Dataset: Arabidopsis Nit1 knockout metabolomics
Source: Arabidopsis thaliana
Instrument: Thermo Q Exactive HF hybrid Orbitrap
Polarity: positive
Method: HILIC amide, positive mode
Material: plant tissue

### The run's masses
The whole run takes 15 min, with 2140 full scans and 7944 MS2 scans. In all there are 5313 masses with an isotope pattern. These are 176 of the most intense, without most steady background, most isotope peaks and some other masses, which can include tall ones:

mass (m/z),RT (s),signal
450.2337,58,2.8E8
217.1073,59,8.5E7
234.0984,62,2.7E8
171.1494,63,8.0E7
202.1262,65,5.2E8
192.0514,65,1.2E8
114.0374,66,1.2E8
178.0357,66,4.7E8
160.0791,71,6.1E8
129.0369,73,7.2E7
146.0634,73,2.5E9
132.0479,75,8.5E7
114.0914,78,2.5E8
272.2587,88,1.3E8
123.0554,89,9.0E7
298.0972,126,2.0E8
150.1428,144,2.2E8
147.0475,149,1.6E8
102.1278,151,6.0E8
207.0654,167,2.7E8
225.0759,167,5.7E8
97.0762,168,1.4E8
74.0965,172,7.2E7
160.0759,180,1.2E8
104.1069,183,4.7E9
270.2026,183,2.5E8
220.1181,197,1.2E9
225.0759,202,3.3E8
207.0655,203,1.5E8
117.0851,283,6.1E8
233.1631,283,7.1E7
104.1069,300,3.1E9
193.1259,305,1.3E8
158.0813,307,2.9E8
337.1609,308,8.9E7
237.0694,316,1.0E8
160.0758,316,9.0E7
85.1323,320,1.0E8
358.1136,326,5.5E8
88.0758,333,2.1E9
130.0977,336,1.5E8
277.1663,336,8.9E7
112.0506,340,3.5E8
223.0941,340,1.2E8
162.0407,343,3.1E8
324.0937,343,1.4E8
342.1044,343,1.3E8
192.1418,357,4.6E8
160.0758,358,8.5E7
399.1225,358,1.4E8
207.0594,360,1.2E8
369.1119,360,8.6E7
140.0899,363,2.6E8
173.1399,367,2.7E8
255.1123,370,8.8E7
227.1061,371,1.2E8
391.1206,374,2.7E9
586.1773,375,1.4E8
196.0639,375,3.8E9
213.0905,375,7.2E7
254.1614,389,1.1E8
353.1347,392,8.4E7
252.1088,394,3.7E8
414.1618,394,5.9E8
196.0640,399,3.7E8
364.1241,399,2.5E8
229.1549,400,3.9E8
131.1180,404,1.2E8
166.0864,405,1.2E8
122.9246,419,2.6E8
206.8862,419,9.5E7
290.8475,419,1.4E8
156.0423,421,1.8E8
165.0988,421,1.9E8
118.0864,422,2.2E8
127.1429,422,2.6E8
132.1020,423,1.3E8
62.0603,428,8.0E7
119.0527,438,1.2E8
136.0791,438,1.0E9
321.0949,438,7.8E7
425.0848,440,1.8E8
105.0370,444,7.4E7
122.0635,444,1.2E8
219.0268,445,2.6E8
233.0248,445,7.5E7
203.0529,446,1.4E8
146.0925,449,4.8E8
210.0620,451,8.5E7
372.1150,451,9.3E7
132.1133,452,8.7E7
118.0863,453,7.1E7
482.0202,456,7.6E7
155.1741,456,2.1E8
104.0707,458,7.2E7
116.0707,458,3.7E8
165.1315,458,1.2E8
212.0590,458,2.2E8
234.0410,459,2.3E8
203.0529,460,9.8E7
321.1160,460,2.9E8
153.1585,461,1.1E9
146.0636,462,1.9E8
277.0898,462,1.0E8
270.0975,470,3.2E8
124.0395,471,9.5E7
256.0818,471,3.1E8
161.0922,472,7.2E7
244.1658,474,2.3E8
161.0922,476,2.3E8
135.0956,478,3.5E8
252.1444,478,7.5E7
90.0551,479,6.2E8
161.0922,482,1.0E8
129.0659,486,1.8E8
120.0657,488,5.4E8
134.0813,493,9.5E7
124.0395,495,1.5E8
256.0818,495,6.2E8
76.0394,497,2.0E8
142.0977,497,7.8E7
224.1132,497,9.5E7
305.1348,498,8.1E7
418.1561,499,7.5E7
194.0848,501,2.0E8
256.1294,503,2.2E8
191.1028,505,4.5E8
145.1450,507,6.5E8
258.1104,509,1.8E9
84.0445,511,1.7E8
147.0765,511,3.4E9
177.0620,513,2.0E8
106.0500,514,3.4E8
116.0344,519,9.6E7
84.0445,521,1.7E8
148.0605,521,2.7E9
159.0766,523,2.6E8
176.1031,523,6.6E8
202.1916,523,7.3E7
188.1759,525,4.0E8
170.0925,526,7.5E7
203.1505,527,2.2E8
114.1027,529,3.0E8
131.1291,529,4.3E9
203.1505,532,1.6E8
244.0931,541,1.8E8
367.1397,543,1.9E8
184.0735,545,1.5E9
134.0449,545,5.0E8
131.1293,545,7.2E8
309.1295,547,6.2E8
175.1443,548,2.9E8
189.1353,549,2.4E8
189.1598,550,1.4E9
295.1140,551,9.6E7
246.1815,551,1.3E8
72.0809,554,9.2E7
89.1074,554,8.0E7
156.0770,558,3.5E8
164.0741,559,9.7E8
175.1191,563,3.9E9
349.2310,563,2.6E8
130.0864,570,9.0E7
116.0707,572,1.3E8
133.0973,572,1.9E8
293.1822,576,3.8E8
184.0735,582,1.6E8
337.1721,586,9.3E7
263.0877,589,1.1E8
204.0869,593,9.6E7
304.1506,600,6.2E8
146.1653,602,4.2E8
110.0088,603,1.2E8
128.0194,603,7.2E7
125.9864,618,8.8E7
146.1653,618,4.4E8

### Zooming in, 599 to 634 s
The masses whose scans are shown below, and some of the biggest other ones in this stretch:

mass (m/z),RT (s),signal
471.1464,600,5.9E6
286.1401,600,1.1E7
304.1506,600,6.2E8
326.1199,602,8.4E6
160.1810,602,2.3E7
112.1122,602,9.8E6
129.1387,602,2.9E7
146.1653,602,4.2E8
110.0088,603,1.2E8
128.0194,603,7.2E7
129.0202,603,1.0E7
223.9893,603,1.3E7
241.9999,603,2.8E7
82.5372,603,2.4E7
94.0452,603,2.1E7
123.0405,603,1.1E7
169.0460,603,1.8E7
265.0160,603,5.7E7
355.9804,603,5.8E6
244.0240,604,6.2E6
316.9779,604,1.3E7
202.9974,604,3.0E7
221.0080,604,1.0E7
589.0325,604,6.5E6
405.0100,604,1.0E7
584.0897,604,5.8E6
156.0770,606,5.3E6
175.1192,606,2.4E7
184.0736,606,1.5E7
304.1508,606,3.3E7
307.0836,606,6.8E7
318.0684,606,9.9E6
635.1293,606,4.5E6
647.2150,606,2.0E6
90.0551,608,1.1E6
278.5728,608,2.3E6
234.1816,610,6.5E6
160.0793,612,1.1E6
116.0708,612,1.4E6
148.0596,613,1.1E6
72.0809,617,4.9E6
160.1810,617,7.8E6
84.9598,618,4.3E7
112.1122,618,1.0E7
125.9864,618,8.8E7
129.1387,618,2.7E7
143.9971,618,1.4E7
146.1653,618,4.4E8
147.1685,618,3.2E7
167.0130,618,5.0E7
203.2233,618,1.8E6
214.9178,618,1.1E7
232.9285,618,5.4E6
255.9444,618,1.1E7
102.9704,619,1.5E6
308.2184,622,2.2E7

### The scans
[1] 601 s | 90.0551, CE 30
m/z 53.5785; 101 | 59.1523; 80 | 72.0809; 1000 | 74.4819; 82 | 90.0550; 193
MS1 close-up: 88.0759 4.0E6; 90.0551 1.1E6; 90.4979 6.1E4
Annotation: The ion is C3H8NO2+. A better scan would help confirm this. Some main peaks are unassigned, so the spectrum may be mixed.

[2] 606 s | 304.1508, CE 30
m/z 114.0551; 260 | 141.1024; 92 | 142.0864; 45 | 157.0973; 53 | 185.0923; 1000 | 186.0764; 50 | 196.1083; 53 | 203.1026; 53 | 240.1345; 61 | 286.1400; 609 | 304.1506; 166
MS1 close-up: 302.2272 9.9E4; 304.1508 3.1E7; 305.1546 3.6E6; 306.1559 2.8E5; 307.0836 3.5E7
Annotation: [M+H]+ of C12H21N3O6, probably Nicotianamine, NC(CCNC(CCN1CCC1C(=O)O)C(=O)O)C(=O)O. (p = 0.76). Likely class: Carboxylic acids and derivatives.
Peak formulas, by exact mass:
114.0551 C5H8NO2+
141.1024 C7H13N2O+
142.0864 C7H12NO2+
157.0973 C7H13N2O2+
185.0923 C8H13N2O3+
186.0764 C8H12NO4+
196.1083 C9H14N3O2+
203.1026 C8H15N2O4+
240.1345 C11H18N3O3+
286.1400 C12H20N3O5+
304.1506 C12H22N3O6+ precursor
Candidates for C12H21N3O6 [M+H]+, with the chance of each:
Nicotianamine, NC(CCNC(CCN1CCC1C(=O)O)C(=O)O)C(=O)O 76%
something else 24%

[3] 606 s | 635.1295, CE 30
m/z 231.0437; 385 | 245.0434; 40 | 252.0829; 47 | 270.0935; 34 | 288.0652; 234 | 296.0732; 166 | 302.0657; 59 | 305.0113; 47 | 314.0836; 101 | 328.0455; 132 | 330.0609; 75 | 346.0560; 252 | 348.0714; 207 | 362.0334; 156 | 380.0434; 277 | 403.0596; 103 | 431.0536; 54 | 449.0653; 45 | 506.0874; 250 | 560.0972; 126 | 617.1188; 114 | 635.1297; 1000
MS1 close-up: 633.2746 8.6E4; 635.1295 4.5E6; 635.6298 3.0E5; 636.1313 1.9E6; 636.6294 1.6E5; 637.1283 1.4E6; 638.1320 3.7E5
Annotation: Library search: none. No formula scored well. Precursor loses H2O to 617.1188, C2H5NO2 to 560.0972, C5H7NO3 to 506.0874.

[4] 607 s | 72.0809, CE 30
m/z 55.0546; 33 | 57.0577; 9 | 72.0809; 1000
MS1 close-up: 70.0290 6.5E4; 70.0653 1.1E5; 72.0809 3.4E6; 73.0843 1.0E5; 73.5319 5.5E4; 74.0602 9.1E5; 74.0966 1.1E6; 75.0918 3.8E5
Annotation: The ion is C4H10N+. May be an in-source fragment. (p = 1.00).
Peak formulas, by exact mass:
55.0546 C4H7+
72.0809 C4H10N+ precursor

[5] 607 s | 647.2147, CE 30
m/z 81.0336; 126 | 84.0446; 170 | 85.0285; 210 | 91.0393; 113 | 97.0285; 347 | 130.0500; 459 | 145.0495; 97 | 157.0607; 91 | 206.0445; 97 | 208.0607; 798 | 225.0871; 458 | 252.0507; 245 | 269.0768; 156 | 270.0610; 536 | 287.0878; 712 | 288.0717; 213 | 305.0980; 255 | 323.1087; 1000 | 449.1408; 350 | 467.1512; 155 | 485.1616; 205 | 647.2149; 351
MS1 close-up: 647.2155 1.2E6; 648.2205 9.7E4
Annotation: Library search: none. Candidate ion formulas, none certain: C23H39N2O19+, score 0.80. If C23H39N2O19+: assigned product ions: 485.1616 C17H29N2O14+, 467.1512 C17H27N2O13+, 449.1408 C17H25N2O12+, 323.1087 C11H19N2O9+, 305.0980 C11H17N2O8+, 288.0717 C11H14NO8+, 287.0878 C11H15N2O7+, 270.0610 C11H12NO7+, 269.0768 C11H13N2O6+, 252.0507 C11H10NO6+, 225.0871 C10H13N2O4+, 208.0607 C10H10NO4+, 206.0445 C10H8NO4+, 157.0607 C6H9N2O3+, 145.0495 C6H9O4+, 130.0500 C5H8NO3+, 97.0285 C5H5O2+, 91.0393 C3H7O3+, 85.0285 C4H5O2+, 84.0446 C4H6NO+, 81.0336 C5H5O+. Precursor loses C6H10O5 to 485.1616, C6H12O6 to 467.1512, C12H20O10 to 323.1087.

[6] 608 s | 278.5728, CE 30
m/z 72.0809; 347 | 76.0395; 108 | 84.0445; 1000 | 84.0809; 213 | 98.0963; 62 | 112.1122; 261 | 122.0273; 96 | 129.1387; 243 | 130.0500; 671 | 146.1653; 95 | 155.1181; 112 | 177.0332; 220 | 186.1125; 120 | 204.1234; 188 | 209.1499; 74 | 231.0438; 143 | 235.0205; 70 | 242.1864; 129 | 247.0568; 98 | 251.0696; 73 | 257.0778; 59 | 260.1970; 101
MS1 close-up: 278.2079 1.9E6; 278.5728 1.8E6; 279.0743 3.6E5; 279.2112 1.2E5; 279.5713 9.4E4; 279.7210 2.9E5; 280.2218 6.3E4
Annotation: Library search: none. No formula scored well. Small ions: 76.0395 C2H6NO2+, 72.0809 C4H10N+. The spectrum may be mixed.

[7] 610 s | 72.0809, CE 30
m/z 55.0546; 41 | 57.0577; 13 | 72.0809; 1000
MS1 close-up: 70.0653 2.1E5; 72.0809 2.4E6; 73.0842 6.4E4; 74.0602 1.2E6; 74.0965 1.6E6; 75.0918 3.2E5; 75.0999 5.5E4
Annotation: The ion is C4H10N+. May be an in-source fragment. (p = 1.00).
Peak formulas, by exact mass:
55.0546 C4H7+
72.0809 C4H10N+ precursor

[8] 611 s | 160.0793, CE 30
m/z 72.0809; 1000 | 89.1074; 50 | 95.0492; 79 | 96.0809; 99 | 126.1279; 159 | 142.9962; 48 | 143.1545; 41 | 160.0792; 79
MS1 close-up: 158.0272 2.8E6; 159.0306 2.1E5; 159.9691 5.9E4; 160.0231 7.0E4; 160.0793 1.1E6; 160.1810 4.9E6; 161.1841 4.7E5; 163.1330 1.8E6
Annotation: [M+H]+ of C7H13NOS, probably 6-methylsulfinylhexanenitrile, C[S+]([O-])CCCCCC#N. (p = 0.72) The spectrum may be mixed.
Peak formulas, by exact mass:
72.0809 C4H10N+
95.0492 C6H7O+
96.0809 C6H10N+
160.0792 C7H14NOS+ precursor
Candidates for C7H13NOS [M+H]+, with the chance of each:
6-methylsulfinylhexanenitrile, C[S+]([O-])CCCCCC#N 72%
something else 28%

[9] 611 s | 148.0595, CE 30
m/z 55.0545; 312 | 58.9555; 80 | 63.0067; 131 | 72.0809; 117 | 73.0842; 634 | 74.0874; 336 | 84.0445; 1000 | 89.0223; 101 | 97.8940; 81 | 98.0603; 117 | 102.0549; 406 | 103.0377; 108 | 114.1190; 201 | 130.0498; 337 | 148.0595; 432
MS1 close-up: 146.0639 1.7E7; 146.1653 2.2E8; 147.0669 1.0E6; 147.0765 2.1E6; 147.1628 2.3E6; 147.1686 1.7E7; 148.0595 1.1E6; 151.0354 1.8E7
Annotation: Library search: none. No formula scored well. Precursor loses H2O to 130.0498, CH2O2 to 102.0549, CH2O2 + H2O to 84.0445. Small ions: 130.0498 C5H8NO3+, 102.0549 C4H8NO2+, 98.0603 C5H8NO+, 84.0445 C4H6NO+, 72.0809 C4H10N+. Commonly read as 84.0445 (glutamate or glutamine fragment), though other structures fit. The spectrum may be mixed.

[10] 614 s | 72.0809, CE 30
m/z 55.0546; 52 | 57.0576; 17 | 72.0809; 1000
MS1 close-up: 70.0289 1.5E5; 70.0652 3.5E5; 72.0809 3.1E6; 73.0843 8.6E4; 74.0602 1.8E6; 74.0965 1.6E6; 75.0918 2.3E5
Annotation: The ion is C4H10N+. May be an in-source fragment. (p = 1.00).
Peak formulas, by exact mass:
55.0546 C4H7+
72.0809 C4H10N+ precursor

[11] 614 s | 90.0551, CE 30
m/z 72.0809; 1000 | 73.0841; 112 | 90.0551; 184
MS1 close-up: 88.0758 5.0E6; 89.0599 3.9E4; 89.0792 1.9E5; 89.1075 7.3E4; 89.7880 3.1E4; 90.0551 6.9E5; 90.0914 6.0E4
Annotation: The ion is C3H8NO2+. Some main peaks are unassigned, so the spectrum may be mixed.

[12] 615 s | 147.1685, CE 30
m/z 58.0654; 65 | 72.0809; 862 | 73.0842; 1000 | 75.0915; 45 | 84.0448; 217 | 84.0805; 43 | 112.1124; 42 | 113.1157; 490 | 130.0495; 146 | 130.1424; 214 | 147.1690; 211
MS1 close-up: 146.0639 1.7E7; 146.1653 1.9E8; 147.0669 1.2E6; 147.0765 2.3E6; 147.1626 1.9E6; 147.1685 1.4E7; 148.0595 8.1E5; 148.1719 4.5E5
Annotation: The ion is C7H20N3+. What was isolated is the M+1 isotope of that ion.

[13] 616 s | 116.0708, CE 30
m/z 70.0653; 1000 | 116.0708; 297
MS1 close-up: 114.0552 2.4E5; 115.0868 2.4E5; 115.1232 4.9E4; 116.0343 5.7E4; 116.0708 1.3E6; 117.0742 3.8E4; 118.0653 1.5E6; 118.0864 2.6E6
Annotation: C5H10NO2+; most likely C5H9NO2 as [M+H]+. No structure assigned. (p = 0.75). Likely class: Carboxylic acids and derivatives. A better scan would help confirm this.
Peak formulas, by exact mass:
70.0653 C4H8N+
116.0708 C5H10NO2+ precursor
Candidates for C5H9NO2 [M+H]+, with the chance of each:
Proline, O=C(O)C1CCCN1 32%
something else 68%

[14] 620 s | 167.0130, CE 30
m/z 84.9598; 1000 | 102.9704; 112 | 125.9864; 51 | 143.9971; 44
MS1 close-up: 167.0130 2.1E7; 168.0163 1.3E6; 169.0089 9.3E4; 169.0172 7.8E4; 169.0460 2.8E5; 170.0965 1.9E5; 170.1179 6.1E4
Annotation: Likely inorganic or metal-containing ion. (p = 0.80)

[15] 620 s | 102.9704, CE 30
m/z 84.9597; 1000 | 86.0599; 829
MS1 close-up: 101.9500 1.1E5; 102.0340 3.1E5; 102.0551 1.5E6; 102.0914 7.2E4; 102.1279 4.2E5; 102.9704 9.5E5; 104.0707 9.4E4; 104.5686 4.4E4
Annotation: Likely inorganic or metal-containing ion. A better scan would help confirm this. (p = 0.78)

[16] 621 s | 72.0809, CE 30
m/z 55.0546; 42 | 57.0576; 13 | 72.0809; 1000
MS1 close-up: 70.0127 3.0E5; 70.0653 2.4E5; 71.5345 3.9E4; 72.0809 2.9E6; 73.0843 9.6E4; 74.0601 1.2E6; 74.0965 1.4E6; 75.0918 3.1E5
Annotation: The ion is C4H10N+. May be an in-source fragment. (p = 1.00).
Peak formulas, by exact mass:
55.0546 C4H7+
72.0809 C4H10N+ precursor

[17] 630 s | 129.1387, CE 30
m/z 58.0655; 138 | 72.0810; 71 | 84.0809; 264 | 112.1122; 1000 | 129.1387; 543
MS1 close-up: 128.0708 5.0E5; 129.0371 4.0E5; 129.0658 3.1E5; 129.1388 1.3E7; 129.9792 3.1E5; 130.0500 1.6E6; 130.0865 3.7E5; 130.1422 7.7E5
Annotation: The ion is C7H17N2+. (p = 1.00). Likely class: Organonitrogen compounds. May be an in-source fragment.
Peak formulas, by exact mass:
58.0655 C3H8N+
72.0810 C4H10N+
84.0809 C5H10N+
112.1122 C7H14N+
129.1387 C7H17N2+ precursor

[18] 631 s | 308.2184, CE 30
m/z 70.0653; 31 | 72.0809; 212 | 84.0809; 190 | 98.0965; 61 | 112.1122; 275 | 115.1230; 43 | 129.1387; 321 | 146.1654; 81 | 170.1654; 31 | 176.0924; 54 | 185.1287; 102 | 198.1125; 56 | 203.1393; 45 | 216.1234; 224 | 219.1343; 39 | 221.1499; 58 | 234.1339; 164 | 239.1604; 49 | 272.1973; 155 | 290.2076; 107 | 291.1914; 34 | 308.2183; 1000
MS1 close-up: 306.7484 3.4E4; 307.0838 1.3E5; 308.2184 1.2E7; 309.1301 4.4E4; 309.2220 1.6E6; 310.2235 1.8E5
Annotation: C13H30N3O5+; most likely C13H29N3O5 as [M+H]+. No structure assigned. (p = 0.95). Likely class: Organooxygen compounds.
Peak formulas, by exact mass:
70.0653 C4H8N+
72.0809 C4H10N+
84.0809 C5H10N+
98.0965 C6H12N+
112.1122 C7H14N+
115.1230 C6H15N2+
129.1387 C7H17N2+
146.1654 C7H20N3+
170.1654 C9H20N3+
176.0924 C7H14NO4+
198.1125 C10H16NO3+
203.1393 C9H19N2O3+
216.1234 C10H18NO4+
219.1343 C9H19N2O4+
221.1499 C9H21N2O4+
234.1339 C10H20NO5+
239.1604 C9H23N2O5+
272.1973 C13H26N3O3+
290.2076 C13H28N3O4+
291.1914 C13H27N2O5+
308.2183 C13H30N3O5+ precursor

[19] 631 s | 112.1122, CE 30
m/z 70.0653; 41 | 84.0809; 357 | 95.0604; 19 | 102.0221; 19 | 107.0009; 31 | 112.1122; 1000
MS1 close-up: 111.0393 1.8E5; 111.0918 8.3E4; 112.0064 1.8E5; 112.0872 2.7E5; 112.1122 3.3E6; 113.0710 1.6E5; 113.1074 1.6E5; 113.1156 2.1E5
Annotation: Appears at about the same time as scan 18, which has this ion among its fragments, so it may be a piece broken off in the ion source. From this scan alone: The ion is C7H14N+. May be an in-source fragment. (p = 1.00).
Peak formulas, by exact mass:
70.0653 C4H8N+
84.0809 C5H10N+
112.1122 C7H14N+ precursor

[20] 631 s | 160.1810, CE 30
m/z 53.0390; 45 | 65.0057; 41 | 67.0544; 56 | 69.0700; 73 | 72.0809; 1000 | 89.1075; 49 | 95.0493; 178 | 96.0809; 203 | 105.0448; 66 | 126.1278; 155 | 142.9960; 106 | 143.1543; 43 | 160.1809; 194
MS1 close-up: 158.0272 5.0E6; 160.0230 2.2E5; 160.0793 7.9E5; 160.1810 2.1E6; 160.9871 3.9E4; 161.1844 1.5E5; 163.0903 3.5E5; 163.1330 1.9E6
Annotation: The ion is C8H22N3+. (p = 1.00). Likely class: Organonitrogen compounds.
Peak formulas, by exact mass:
53.0390 C4H5+
67.0544 C5H7+
69.0700 C5H9+
72.0809 C4H10N+
89.1075 C4H13N2+
143.1543 C8H19N2+
160.1809 C8H22N3+ precursor

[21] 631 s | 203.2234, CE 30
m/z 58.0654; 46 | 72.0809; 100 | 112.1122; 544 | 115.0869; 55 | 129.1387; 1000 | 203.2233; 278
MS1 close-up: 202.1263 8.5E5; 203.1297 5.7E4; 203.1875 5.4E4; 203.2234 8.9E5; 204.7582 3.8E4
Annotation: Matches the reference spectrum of Spermine. Formula C10H26N4, ion [M+H]+, structure C(CN)CNCCCCNCCCN. A positional isomer or stereoisomer could give the same spectrum.
Peak formulas, by exact mass:
58.0654 C3H8N+
72.0809 C4H10N+
129.1387 C7H17N2+
203.2233 C10H27N4+ precursor

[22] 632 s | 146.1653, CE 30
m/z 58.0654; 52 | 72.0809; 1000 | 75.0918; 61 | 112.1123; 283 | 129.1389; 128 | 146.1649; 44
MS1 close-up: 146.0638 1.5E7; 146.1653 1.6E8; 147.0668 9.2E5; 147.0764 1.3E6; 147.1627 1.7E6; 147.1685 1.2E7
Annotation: Level 2: spermidine | C7H19N3 | [M+H]+ | NCCCCNCCCN. Class: Organic nitrogen compounds > Organonitrogen compounds.
Peak formulas, by exact mass:
58.0654 C3H8N+
72.0809 C4H10N+
75.0918 C3H11N2+
129.1389 C7H17N2+
146.1649 C7H20N3+ precursor

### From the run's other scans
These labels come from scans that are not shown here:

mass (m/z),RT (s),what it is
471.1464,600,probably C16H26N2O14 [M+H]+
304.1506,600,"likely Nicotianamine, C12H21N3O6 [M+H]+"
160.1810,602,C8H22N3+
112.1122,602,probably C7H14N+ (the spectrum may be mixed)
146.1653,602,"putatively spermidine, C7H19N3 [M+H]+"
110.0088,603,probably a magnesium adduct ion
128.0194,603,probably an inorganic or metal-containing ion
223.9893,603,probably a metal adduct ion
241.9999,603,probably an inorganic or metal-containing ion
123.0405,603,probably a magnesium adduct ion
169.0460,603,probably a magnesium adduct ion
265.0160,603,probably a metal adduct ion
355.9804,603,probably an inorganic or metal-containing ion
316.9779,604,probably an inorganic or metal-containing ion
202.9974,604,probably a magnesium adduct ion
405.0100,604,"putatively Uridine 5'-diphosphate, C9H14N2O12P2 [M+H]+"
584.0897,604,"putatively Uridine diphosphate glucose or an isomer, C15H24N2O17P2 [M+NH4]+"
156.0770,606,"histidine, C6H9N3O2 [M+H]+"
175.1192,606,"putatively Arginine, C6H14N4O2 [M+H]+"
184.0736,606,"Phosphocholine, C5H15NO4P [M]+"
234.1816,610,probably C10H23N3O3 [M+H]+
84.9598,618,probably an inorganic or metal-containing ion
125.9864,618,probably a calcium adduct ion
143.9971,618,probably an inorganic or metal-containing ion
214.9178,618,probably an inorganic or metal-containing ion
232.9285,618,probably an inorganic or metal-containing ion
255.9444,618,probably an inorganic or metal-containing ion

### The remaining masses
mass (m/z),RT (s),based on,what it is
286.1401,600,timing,probably [M+H-H2O]+ of the molecule that gives 304.1506 (likely Nicotianamine)
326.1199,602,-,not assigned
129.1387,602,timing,probably [M+H-NH3]+ of the molecule that gives 146.1653 (putatively spermidine)
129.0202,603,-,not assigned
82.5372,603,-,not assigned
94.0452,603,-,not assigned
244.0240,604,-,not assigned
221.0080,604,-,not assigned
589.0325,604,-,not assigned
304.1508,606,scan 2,"likely Nicotianamine, C12H21N3O6 [M+H]+"
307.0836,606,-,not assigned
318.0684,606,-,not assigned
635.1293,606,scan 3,not assigned
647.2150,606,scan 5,not assigned
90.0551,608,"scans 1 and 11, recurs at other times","probably C3H8NO2+ (the spectrum may be mixed) (perhaps background, or a peak's tail)"
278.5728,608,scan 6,not assigned
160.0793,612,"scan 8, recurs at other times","likely 6-methylsulfinylhexanenitrile, C7H13NOS [M+H]+ (the spectrum may be mixed) (perhaps background, or a peak's tail)"
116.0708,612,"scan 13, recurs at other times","probably C5H9NO2 [M+H]+ (perhaps background, or a peak's tail)"
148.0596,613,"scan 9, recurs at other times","not assigned (perhaps background, or a peak's tail)"
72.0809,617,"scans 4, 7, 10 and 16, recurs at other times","C4H10N+ (perhaps background, or a peak's tail)"
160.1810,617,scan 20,C8H22N3+
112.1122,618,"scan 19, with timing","C7H14N+, probably an in-source fragment of the molecule that gives 308.2184 (C13H29N3O5)"
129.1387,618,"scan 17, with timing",probably [M+H-NH3]+ of the molecule that gives 146.1653 (putatively spermidine)
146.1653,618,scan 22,"putatively spermidine, C7H19N3 [M+H]+"
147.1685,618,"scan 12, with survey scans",probably an isotope peak of 146.1653
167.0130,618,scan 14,probably an inorganic or metal-containing ion
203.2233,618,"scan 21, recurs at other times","putatively Spermine, C10H26N4 [M+H]+ (perhaps background, or a peak's tail)"
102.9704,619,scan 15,probably an inorganic or metal-containing ion
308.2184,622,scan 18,probably C13H29N3O5 [M+H]+

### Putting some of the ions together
- At 600 s, 2 masses probably come from one molecule, likely Nicotianamine (C12H21N3O6): 304.1506 [M+H]+ and 286.1401 [M+H-H2O]+.
- At 602 s, 2 masses probably come from one molecule, putatively spermidine (C7H19N3): 146.1653 [M+H]+ and 129.1387 [M+H-NH3]+.
- At 618 s, 2 masses probably come from one molecule, putatively spermidine (C7H19N3): 146.1653 [M+H]+ and 129.1387 [M+H-NH3]+.
- At 622 s, 2 masses probably come from one molecule, C13H29N3O5: 308.2184 [M+H]+ and 112.1122 fragment.